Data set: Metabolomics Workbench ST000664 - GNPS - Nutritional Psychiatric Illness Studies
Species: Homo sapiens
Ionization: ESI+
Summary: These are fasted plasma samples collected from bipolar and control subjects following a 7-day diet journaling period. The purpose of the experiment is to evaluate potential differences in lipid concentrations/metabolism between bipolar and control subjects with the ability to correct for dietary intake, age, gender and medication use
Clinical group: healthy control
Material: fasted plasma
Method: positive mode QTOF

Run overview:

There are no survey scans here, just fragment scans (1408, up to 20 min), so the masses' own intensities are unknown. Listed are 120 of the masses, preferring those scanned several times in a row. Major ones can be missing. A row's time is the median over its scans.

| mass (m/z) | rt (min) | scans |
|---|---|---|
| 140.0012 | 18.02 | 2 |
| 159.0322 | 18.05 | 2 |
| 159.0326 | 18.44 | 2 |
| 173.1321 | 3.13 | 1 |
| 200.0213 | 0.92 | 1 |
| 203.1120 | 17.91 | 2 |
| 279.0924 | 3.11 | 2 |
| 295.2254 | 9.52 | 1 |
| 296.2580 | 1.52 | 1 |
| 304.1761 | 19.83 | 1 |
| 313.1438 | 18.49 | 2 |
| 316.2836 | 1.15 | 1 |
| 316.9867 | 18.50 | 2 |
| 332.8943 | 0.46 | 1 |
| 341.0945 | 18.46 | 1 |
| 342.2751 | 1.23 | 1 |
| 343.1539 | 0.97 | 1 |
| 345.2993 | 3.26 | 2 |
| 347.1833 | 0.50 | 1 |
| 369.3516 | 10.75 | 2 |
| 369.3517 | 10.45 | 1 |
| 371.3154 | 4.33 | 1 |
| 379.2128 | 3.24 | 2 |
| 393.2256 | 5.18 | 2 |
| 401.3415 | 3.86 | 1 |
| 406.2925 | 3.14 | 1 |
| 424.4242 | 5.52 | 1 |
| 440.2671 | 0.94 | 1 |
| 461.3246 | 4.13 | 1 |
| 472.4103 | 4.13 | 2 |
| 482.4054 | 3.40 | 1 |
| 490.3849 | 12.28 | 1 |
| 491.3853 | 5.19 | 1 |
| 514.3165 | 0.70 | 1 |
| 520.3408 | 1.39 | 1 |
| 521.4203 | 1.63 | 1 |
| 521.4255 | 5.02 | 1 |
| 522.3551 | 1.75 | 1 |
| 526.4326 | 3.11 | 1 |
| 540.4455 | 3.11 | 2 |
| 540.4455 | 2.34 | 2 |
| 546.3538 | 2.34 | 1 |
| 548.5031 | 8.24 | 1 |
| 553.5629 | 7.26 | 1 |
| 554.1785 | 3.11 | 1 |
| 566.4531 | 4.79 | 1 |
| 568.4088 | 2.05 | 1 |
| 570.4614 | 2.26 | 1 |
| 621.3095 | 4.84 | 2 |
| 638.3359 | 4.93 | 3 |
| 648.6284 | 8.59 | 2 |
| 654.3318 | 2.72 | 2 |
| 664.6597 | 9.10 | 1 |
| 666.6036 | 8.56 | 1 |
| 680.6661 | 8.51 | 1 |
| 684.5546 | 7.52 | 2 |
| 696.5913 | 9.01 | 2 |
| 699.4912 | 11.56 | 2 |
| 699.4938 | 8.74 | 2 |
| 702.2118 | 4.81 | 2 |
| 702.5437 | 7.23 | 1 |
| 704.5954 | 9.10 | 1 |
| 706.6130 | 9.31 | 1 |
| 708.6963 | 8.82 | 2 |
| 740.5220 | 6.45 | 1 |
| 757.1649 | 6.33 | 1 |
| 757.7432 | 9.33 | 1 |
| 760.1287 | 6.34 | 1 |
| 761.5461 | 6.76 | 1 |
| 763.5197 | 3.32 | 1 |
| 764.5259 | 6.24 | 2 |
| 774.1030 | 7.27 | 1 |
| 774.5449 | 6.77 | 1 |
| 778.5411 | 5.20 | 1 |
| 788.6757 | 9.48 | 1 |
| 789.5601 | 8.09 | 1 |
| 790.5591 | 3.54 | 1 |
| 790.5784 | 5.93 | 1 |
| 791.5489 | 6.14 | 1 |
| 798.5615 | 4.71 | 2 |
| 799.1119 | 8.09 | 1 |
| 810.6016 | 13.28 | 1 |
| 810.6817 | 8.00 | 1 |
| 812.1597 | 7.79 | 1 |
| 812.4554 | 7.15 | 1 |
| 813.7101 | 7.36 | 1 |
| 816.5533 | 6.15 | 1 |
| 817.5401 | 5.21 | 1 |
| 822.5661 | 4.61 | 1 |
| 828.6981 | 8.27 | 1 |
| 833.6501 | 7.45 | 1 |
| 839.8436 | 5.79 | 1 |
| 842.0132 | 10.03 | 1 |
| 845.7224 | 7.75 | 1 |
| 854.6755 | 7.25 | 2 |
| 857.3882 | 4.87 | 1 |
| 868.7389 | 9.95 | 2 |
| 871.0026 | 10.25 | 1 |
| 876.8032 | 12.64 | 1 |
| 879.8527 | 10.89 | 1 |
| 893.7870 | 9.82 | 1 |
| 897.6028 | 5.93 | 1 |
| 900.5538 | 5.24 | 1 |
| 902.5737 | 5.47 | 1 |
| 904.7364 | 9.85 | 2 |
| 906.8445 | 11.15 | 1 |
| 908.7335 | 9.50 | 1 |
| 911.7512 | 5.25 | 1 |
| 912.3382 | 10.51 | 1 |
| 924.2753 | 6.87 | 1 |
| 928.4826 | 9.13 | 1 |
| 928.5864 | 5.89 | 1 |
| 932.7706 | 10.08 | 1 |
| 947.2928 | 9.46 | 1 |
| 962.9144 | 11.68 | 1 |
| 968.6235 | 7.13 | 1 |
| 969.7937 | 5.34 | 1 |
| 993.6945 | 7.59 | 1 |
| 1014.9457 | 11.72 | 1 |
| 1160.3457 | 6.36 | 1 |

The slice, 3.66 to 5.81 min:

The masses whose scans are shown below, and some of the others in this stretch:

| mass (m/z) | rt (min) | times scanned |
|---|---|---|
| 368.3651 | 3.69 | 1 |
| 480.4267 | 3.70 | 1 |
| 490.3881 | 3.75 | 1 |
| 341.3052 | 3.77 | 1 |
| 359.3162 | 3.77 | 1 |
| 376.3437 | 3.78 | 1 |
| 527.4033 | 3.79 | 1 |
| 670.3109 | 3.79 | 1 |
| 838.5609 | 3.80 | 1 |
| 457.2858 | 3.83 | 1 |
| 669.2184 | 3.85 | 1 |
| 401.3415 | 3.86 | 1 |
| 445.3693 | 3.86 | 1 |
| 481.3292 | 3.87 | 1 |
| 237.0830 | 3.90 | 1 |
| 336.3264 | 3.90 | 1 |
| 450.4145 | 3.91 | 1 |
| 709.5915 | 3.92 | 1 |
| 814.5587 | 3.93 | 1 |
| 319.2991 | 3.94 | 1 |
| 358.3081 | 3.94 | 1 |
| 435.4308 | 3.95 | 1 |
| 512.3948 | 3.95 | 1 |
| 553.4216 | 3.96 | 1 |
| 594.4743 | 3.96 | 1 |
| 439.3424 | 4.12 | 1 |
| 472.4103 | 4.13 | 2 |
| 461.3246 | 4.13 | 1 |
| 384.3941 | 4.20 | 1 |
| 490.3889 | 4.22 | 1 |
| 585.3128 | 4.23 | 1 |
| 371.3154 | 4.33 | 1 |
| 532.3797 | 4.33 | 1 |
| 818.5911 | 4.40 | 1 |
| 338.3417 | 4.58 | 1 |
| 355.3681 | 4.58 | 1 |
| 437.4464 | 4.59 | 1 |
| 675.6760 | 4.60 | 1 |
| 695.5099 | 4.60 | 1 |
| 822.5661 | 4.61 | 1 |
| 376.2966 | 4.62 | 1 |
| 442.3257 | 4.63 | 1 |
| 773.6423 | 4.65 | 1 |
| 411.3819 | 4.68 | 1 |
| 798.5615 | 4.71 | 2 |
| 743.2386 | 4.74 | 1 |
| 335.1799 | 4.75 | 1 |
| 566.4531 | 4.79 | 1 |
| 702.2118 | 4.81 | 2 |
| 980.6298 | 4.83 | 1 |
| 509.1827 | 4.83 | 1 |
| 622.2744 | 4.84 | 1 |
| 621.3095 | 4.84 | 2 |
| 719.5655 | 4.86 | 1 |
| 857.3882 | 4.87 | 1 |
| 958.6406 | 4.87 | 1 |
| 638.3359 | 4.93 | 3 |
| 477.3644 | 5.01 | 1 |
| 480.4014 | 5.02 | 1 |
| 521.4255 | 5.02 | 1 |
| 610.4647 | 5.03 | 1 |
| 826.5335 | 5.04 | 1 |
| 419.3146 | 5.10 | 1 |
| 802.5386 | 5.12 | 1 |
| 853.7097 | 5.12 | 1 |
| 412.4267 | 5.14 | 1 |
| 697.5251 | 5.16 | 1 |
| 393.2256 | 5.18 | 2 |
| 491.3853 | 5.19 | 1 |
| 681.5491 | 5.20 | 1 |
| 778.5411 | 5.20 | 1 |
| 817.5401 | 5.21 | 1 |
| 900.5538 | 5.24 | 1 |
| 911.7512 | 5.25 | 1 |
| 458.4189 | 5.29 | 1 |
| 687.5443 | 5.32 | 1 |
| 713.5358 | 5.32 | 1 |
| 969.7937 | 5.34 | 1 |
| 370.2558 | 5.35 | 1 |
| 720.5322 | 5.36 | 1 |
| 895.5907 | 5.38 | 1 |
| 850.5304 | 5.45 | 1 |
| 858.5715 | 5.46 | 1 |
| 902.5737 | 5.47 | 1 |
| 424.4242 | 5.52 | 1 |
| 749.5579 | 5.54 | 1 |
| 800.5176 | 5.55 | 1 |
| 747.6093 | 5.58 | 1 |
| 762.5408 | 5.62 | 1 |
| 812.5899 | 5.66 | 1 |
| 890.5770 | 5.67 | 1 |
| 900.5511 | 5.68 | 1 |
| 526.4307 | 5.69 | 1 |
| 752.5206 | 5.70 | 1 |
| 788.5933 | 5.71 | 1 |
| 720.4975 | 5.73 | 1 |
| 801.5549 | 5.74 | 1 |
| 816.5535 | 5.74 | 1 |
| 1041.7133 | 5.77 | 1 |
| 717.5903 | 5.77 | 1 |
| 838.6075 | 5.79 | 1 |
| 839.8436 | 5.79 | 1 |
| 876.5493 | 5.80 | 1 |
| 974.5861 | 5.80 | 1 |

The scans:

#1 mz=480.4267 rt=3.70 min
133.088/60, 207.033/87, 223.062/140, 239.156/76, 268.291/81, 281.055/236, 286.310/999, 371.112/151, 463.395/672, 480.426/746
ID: Composition C26H58NO6+; not identified further. This scan alone may not settle the call.

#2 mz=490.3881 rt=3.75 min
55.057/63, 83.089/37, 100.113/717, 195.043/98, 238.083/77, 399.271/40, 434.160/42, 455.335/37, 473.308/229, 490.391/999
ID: Tentative composition C30H52NO4+. This scan alone may not settle the call.

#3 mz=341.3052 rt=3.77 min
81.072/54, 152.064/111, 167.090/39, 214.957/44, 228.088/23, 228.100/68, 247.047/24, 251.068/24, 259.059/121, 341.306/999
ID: Tentative composition C21H41O3+. The call may need more than this one scan.

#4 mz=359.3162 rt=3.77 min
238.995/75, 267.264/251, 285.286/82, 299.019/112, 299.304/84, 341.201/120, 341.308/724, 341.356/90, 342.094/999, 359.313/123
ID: Composition C21H43O4+; not identified further. This scan alone may not settle the call.

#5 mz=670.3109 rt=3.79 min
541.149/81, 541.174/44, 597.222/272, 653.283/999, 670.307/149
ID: Candidate ion formulas, none certain: C36H45N3NaO8+, score 0.29. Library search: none.

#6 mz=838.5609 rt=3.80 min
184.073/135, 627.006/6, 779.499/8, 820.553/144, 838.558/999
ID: Losses from the precursor: H2O to 820.553. Fragments: 820.553 C46H79NO9P+, 184.073 C5H15NO4P+. C46H81NO10P+; most likely C46H80NO10P as [M+H]+. No structure assigned. Likely class: Glycerophospholipids.

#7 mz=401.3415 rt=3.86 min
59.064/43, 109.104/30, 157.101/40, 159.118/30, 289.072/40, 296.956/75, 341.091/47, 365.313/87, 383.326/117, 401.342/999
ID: Composition C27H45O2+; not identified further.

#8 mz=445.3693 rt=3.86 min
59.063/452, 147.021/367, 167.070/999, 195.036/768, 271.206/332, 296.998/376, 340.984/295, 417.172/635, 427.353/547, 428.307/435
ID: Tentative composition C29H49O3+. This scan alone may not settle the call.

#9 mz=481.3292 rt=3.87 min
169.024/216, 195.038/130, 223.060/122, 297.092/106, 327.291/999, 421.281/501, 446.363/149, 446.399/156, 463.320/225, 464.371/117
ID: Losses from the precursor: H2O to 463.320. Small ions: 169.024 C6H5N2O4+. Candidate ion formulas, none certain: C26H45N2O6+, score 0.16. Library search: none.

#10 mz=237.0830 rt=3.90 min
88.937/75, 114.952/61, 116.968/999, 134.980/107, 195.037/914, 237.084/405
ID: Likely inorganic or metal-containing ion.

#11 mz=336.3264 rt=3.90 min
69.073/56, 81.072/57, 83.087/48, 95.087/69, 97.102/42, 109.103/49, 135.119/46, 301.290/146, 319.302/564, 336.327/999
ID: Losses from the precursor: NH3 to 319.302, H2O + NH3 to 301.290. Composition C22H42NO+; not identified further. This scan alone may not settle the call.

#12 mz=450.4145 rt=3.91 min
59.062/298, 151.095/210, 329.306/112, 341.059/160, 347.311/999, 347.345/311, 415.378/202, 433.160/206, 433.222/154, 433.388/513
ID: Losses from the precursor: NH3 to 433.388, H2O + NH3 to 415.378. Tentative composition C25H56NO5+. This scan alone may not settle the call. Much of the strong signal is not assigned to this ion.

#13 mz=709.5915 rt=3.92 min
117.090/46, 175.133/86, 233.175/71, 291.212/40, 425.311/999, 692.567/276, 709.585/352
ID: Losses from the precursor: NH3 to 692.567. Candidate ion formulas, none certain: C38H81N2O9+, score 0.25; C42H81N2O4S+, score 0.11. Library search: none.

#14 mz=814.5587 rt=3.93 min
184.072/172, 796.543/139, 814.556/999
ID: Tentative composition C44H81NO10P+.

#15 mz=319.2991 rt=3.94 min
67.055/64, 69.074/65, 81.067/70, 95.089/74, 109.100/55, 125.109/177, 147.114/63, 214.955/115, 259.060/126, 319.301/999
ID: Tentative composition C22H39O+. This scan alone may not settle the call.

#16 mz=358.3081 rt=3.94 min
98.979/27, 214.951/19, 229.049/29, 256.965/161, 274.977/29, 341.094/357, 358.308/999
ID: Composition C22H41NNaO+; not identified further. Another ion of the same compound would help confirm this.

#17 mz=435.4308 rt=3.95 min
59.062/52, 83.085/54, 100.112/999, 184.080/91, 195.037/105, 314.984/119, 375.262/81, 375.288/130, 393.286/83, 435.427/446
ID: Small ions: 100.112 C6H14N+, 83.085 C6H11+. Candidate ion formulas, none certain: C28H55N2O+, score 0.11. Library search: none.

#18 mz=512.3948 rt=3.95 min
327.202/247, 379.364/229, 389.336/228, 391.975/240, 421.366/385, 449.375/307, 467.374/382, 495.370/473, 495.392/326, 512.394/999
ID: Losses from the precursor: NH3 to 495.370, CH3NO to 467.374. Composition C29H54NO6+; not identified further. This scan alone may not settle the call.

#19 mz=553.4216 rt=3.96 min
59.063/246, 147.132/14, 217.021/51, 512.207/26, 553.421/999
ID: Tentative composition C31H57N2O6+. Another ion of the same compound would help confirm this.

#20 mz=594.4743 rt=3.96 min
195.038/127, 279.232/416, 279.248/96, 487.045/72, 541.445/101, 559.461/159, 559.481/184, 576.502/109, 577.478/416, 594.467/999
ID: No formula scored well. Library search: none.

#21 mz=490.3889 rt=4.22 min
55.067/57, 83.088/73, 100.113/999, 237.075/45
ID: Composition C30H52NO4+; not identified further. Likely class: Steroids and steroid derivatives.

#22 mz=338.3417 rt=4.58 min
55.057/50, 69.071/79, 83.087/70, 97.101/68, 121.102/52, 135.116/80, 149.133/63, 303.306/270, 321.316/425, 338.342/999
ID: Fragment formulas: 321.316 C22H41O+, 303.306 C22H39+, 149.133 C11H17+, 135.116 C10H15+, 97.101 C7H13+, 83.087 C6H11+. C22H43NO, seen as [M+H]+: FA 22:1 amide. Double-bond position and branching are not determined. Compound class: fatty acid amide.

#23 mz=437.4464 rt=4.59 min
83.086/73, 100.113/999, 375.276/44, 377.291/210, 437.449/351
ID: Peaks explained: 100.113 C6H14N+, 83.086 C6H11+. C28H57N2O+; most likely C28H56N2O as [M+H]+. No structure assigned.

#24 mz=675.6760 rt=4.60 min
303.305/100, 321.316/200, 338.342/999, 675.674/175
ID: Comes out with scan 22, and together they fit one molecule, C22H43NO, as [M+H]+ there and [2M+H]+ here. The ion is then C44H87N2O2+.

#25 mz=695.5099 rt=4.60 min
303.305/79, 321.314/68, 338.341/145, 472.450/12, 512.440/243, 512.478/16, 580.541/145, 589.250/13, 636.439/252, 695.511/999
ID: Fragment formulas: 636.439 C34H64NNaO6P+, 338.341 C22H44NO+, 303.305 C22H39+. [M+Na]+ of SM 32:2;O2, C37H73N2O6P.

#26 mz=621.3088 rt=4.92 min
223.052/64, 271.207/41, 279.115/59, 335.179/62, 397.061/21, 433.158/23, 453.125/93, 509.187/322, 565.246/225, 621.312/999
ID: Fragment formulas: 565.246 C29H43O7P2+, 509.187 C25H35O7P2+, 453.125 C21H27O7P2+, 279.115 C15H20O3P+, 271.207 C19H27O+, 223.052 C11H12O3P+. C33H51O7P2+; most likely C33H50O7P2 as [M+H]+. No structure assigned. Likely class: Benzene and substituted derivatives.

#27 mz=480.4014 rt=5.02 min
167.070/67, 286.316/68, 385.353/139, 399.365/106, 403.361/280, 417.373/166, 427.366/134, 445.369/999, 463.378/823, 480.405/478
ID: Assigned ions: 463.378 C29H51O4+, 445.369 C29H49O3+, 417.373 C28H49O2+, 167.070 C9H11O3+. C29H54NO4+; most likely C29H50O4 as [M+NH4]+. No structure assigned.
Chance of each structure for C29H50O4 [M+NH4]+: CC1=C(CCC(C)(O)CCCC(C)CCCC(C)CCCC(C)C)C(=O)C2(C)OC2(C)C1=O 16%; Alpha-Tocospiro A, CC(=O)C1(O)C(C)=C(C)C(=O)C12CCC(C)(CCCC(C)CCCC(C)CCCC(C)C)O2 15%; CC1=C(C)C(=O)C2(CCC(C)(O)CCCC(C)CCCC(C)CCCC(C)C)OC2(C)C1=O 10%; CC1=C2CCC(C)(CCCC(C)CCCC(C)CCCC(C)C)OC23OC3(C)C(C)(O)C1=O 7%; CC(=O)C12OC(C)(CCCC(C)CCCC(C)CCCC(C)C)CCC1(O)C(=O)C(C)=C2C 5%; something else 47%

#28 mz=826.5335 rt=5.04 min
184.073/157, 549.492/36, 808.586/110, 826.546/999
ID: Lipid: PC 40:10 (C48H76NO8P, [M+H]+).

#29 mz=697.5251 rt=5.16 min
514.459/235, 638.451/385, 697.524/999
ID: [M+Na]+ of SM 32:1;O2, C37H75N2O6P.

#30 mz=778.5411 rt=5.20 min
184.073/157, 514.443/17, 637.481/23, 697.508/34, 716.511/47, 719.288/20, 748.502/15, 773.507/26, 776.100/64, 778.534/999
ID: [M+H]+ of PC 36:6, C44H76NO8P (rule-based lipid annotation).

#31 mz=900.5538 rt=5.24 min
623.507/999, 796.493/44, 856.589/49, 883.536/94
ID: Fragment formulas: 883.536 C47H80O13P+, 796.493 C46H71NO8P+, 623.507 C41H67O4+. C47H83NO13P+; most likely C47H79O13P as [M+NH4]+. No structure assigned. Likely class: Glycerophospholipids.

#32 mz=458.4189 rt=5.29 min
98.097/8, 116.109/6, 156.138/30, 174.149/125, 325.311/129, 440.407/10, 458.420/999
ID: Fragments: 325.311 C21H41O2+, 174.149 C9H20NO2+, 156.138 C9H18NO+, 98.097 C6H12N+. C27H56NO4+; most likely C27H55NO4 as [M+H]+. No structure assigned. Likely class: Fatty Acyls.
Chance of each structure for C27H55NO4 [M+H]+: CCCCCCCCCCCCCCCCCC(=O)OC(C)CN(CC(C)O)CC(C)O (in silico) 10%; something else 90%

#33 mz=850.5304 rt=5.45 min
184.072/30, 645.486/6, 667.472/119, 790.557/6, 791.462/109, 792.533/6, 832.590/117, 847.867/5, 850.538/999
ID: Losses from the precursor: C3H9N to 791.462. C48H78NNaO8P+; most likely C48H78NO8P as [M+Na]+. No structure assigned. Likely class: Glycerophospholipids.

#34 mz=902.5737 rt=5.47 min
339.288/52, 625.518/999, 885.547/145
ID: Fragments: 885.547 C47H82O13P+, 339.288 C21H39O3+. C47H85NO13P+; most likely C47H81O13P as [M+NH4]+. No structure assigned. Likely class: Glycerophospholipids.

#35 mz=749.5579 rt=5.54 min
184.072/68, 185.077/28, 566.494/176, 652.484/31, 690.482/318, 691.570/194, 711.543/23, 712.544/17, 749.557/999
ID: C41H79N2NaO6P+; most likely C41H79N2O6P as [M+Na]+. No structure assigned. Likely class: Sphingolipids.

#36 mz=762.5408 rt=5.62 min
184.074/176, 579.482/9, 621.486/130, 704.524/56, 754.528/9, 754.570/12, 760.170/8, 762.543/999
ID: [M+H]+ of PC O-36:7, C44H76NO7P (rule-based lipid annotation). Only the total of carbons and double bonds is known.

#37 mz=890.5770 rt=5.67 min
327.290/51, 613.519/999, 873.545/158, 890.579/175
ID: Peaks explained: 613.519 C40H69O4+, 327.290 C20H39O3+. C46H85NO13P+; most likely C46H81O13P as [M+NH4]+. No structure assigned. Likely class: Glycerophospholipids.

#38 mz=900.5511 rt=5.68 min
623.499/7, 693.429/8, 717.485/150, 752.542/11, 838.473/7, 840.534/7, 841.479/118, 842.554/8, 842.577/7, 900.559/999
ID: Losses from the precursor: C3H9N to 841.479. Probably PC 44:12, C52H80NO8P, as [M+Na]+.

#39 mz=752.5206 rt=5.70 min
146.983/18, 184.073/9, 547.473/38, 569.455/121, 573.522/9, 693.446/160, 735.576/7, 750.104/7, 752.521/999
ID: Assigned ions: 693.446 C37H67NaO8P+, 146.983 C2H5NaO4P+. C40H76NNaO8P+; most likely C40H76NO8P as [M+Na]+. No structure assigned. Likely class: Glycerophospholipids.

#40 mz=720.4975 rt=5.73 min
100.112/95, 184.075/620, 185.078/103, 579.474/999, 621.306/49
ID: Fragment formulas: 184.075 C5H15NO4P+, 100.112 C6H14N+. Composition C41H71NO7P+; not identified further.

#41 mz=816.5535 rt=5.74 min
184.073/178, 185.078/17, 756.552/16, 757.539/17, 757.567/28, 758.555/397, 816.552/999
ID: Tentative composition C47H79NO8P+.

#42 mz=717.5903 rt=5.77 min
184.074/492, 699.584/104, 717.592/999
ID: Fragment formulas: 699.584 C40H80N2O5P+, 184.074 C5H15NO4P+. sphingomyelin; SM 35:1;O2; C40H81N2O6P; [M+H]+. Only the total of carbons and double bonds is known.

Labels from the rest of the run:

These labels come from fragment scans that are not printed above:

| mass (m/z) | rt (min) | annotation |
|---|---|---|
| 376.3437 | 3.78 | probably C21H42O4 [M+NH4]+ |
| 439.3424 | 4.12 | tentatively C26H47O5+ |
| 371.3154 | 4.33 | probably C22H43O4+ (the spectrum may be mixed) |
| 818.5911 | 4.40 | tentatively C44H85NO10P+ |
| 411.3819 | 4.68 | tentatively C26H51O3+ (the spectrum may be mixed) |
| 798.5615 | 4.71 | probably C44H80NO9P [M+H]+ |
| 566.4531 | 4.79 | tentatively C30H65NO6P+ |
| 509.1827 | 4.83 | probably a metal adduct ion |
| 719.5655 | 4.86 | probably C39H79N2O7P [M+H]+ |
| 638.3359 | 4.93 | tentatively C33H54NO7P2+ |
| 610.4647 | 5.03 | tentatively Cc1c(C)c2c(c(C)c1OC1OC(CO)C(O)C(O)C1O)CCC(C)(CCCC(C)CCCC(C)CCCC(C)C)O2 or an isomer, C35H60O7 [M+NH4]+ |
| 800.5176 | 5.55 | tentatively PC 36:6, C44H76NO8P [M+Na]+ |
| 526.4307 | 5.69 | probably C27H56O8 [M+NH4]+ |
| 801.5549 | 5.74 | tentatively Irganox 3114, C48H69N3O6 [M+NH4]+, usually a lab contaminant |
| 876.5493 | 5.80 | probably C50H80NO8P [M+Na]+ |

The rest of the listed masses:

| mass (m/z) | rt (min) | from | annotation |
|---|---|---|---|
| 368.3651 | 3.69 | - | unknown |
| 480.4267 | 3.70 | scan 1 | probably C26H58NO6+ |
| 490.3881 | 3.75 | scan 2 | tentatively C30H52NO4+ |
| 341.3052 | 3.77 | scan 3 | tentatively C21H41O3+ |
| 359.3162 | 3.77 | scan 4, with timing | probably [M+H]+ of the molecule that gives 376.3437 (C21H42O4) |
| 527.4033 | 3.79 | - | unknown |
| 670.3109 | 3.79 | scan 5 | unknown |
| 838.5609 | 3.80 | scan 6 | probably C46H80NO10P [M+H]+ |
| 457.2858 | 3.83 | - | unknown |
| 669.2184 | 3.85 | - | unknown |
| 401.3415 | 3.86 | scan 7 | probably C27H45O2+ |
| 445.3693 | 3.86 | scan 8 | tentatively C29H49O3+ |
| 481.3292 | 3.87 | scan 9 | unknown |
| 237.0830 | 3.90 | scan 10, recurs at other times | probably an inorganic or metal-containing ion (perhaps background, or a peak's tail) |
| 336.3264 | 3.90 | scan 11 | probably C22H42NO+ |
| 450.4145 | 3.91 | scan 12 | tentatively C25H56NO5+ (the spectrum may be mixed) |
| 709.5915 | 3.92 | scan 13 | unknown |
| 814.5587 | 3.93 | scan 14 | tentatively C44H81NO10P+ |
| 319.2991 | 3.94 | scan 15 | tentatively C22H39O+ |
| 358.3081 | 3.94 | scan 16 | probably C22H41NNaO+ |
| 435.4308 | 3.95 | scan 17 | unknown |
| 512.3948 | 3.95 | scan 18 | probably C29H54NO6+ |
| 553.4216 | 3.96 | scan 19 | tentatively C31H57N2O6+ |
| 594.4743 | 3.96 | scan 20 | unknown |
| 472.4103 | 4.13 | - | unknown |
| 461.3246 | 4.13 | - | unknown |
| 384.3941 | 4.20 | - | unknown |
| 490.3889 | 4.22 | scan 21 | C30H52NO4+ |
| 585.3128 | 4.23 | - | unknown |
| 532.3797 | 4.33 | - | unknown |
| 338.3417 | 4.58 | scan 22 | putatively FA 22:1 amide, C22H43NO [M+H]+, usually a lab contaminant |
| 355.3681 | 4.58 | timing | probably [M+NH4]+ of the molecule that gives 338.3417 (putatively FA 22:1 amide), usually a lab contaminant |
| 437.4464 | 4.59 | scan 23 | probably C28H56N2O [M+H]+ |
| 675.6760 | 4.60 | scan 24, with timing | probably [2M+H]+ of the molecule that gives 338.3417 (putatively FA 22:1 amide), usually a lab contaminant |
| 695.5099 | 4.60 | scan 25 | SM 32:2;O2, C37H73N2O6P [M+Na]+ |
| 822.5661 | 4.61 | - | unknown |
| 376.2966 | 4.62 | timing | probably [M+K]+ of the molecule that gives 338.3417 (putatively FA 22:1 amide), usually a lab contaminant |
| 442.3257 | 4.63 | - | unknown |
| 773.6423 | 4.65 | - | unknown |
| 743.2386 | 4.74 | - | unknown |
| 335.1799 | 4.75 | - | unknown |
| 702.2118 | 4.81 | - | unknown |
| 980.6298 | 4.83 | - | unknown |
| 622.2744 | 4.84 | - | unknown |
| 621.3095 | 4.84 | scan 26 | probably C33H50O7P2 [M+H]+ |
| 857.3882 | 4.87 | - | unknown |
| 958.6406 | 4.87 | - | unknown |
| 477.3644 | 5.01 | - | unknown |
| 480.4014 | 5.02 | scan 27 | probably C29H50O4 [M+NH4]+ |
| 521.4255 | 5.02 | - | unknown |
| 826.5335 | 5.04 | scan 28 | PC 40:10, C48H76NO8P [M+H]+ |
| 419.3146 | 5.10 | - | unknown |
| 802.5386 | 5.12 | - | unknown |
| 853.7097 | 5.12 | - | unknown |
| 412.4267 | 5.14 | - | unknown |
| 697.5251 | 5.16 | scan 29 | SM 32:1;O2, C37H75N2O6P [M+Na]+ |
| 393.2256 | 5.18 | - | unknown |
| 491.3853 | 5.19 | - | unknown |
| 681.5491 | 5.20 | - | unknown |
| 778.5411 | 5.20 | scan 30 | PC 36:6, C44H76NO8P [M+H]+ |
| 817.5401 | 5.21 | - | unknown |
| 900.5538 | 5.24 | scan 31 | probably C47H79O13P [M+NH4]+ |
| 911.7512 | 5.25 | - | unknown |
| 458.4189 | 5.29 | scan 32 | probably C27H55NO4 [M+H]+ |
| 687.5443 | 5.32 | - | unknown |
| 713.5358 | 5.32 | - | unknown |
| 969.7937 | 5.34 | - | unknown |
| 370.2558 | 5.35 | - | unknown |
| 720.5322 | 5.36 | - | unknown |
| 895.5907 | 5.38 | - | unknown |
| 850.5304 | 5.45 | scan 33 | probably C48H78NO8P [M+Na]+ |
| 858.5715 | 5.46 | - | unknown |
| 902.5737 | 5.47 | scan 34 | probably C47H81O13P [M+NH4]+ |
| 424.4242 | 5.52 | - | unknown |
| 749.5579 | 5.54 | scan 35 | probably C41H79N2O6P [M+Na]+ |
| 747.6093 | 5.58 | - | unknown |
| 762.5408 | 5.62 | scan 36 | PC O-36:7, C44H76NO7P [M+H]+ |
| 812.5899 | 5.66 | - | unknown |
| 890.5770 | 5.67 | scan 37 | probably C46H81O13P [M+NH4]+ |
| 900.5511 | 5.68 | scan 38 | likely PC 44:12, C52H80NO8P [M+Na]+ |
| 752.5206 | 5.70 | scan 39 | probably C40H76NO8P [M+Na]+ |
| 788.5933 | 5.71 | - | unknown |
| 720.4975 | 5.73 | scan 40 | probably C41H71NO7P+ |
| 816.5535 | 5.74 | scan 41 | tentatively C47H79NO8P+ |
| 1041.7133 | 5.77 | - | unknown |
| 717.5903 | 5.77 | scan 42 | SM 35:1;O2, C40H81N2O6P [M+H]+ |
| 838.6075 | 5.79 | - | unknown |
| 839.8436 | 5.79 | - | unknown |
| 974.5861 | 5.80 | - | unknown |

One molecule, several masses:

- At 3.78 min, 2 masses probably come from one molecule, C21H42O4: 376.3437 [M+NH4]+ and 359.3162 [M+H]+.
- At 4.58 min, 4 masses probably come from one molecule, putatively FA 22:1 amide (C22H43NO), usually a lab contaminant: 338.3417 [M+H]+, 355.3681 [M+NH4]+, 376.2966 [M+K]+ and 675.6760 [2M+H]+.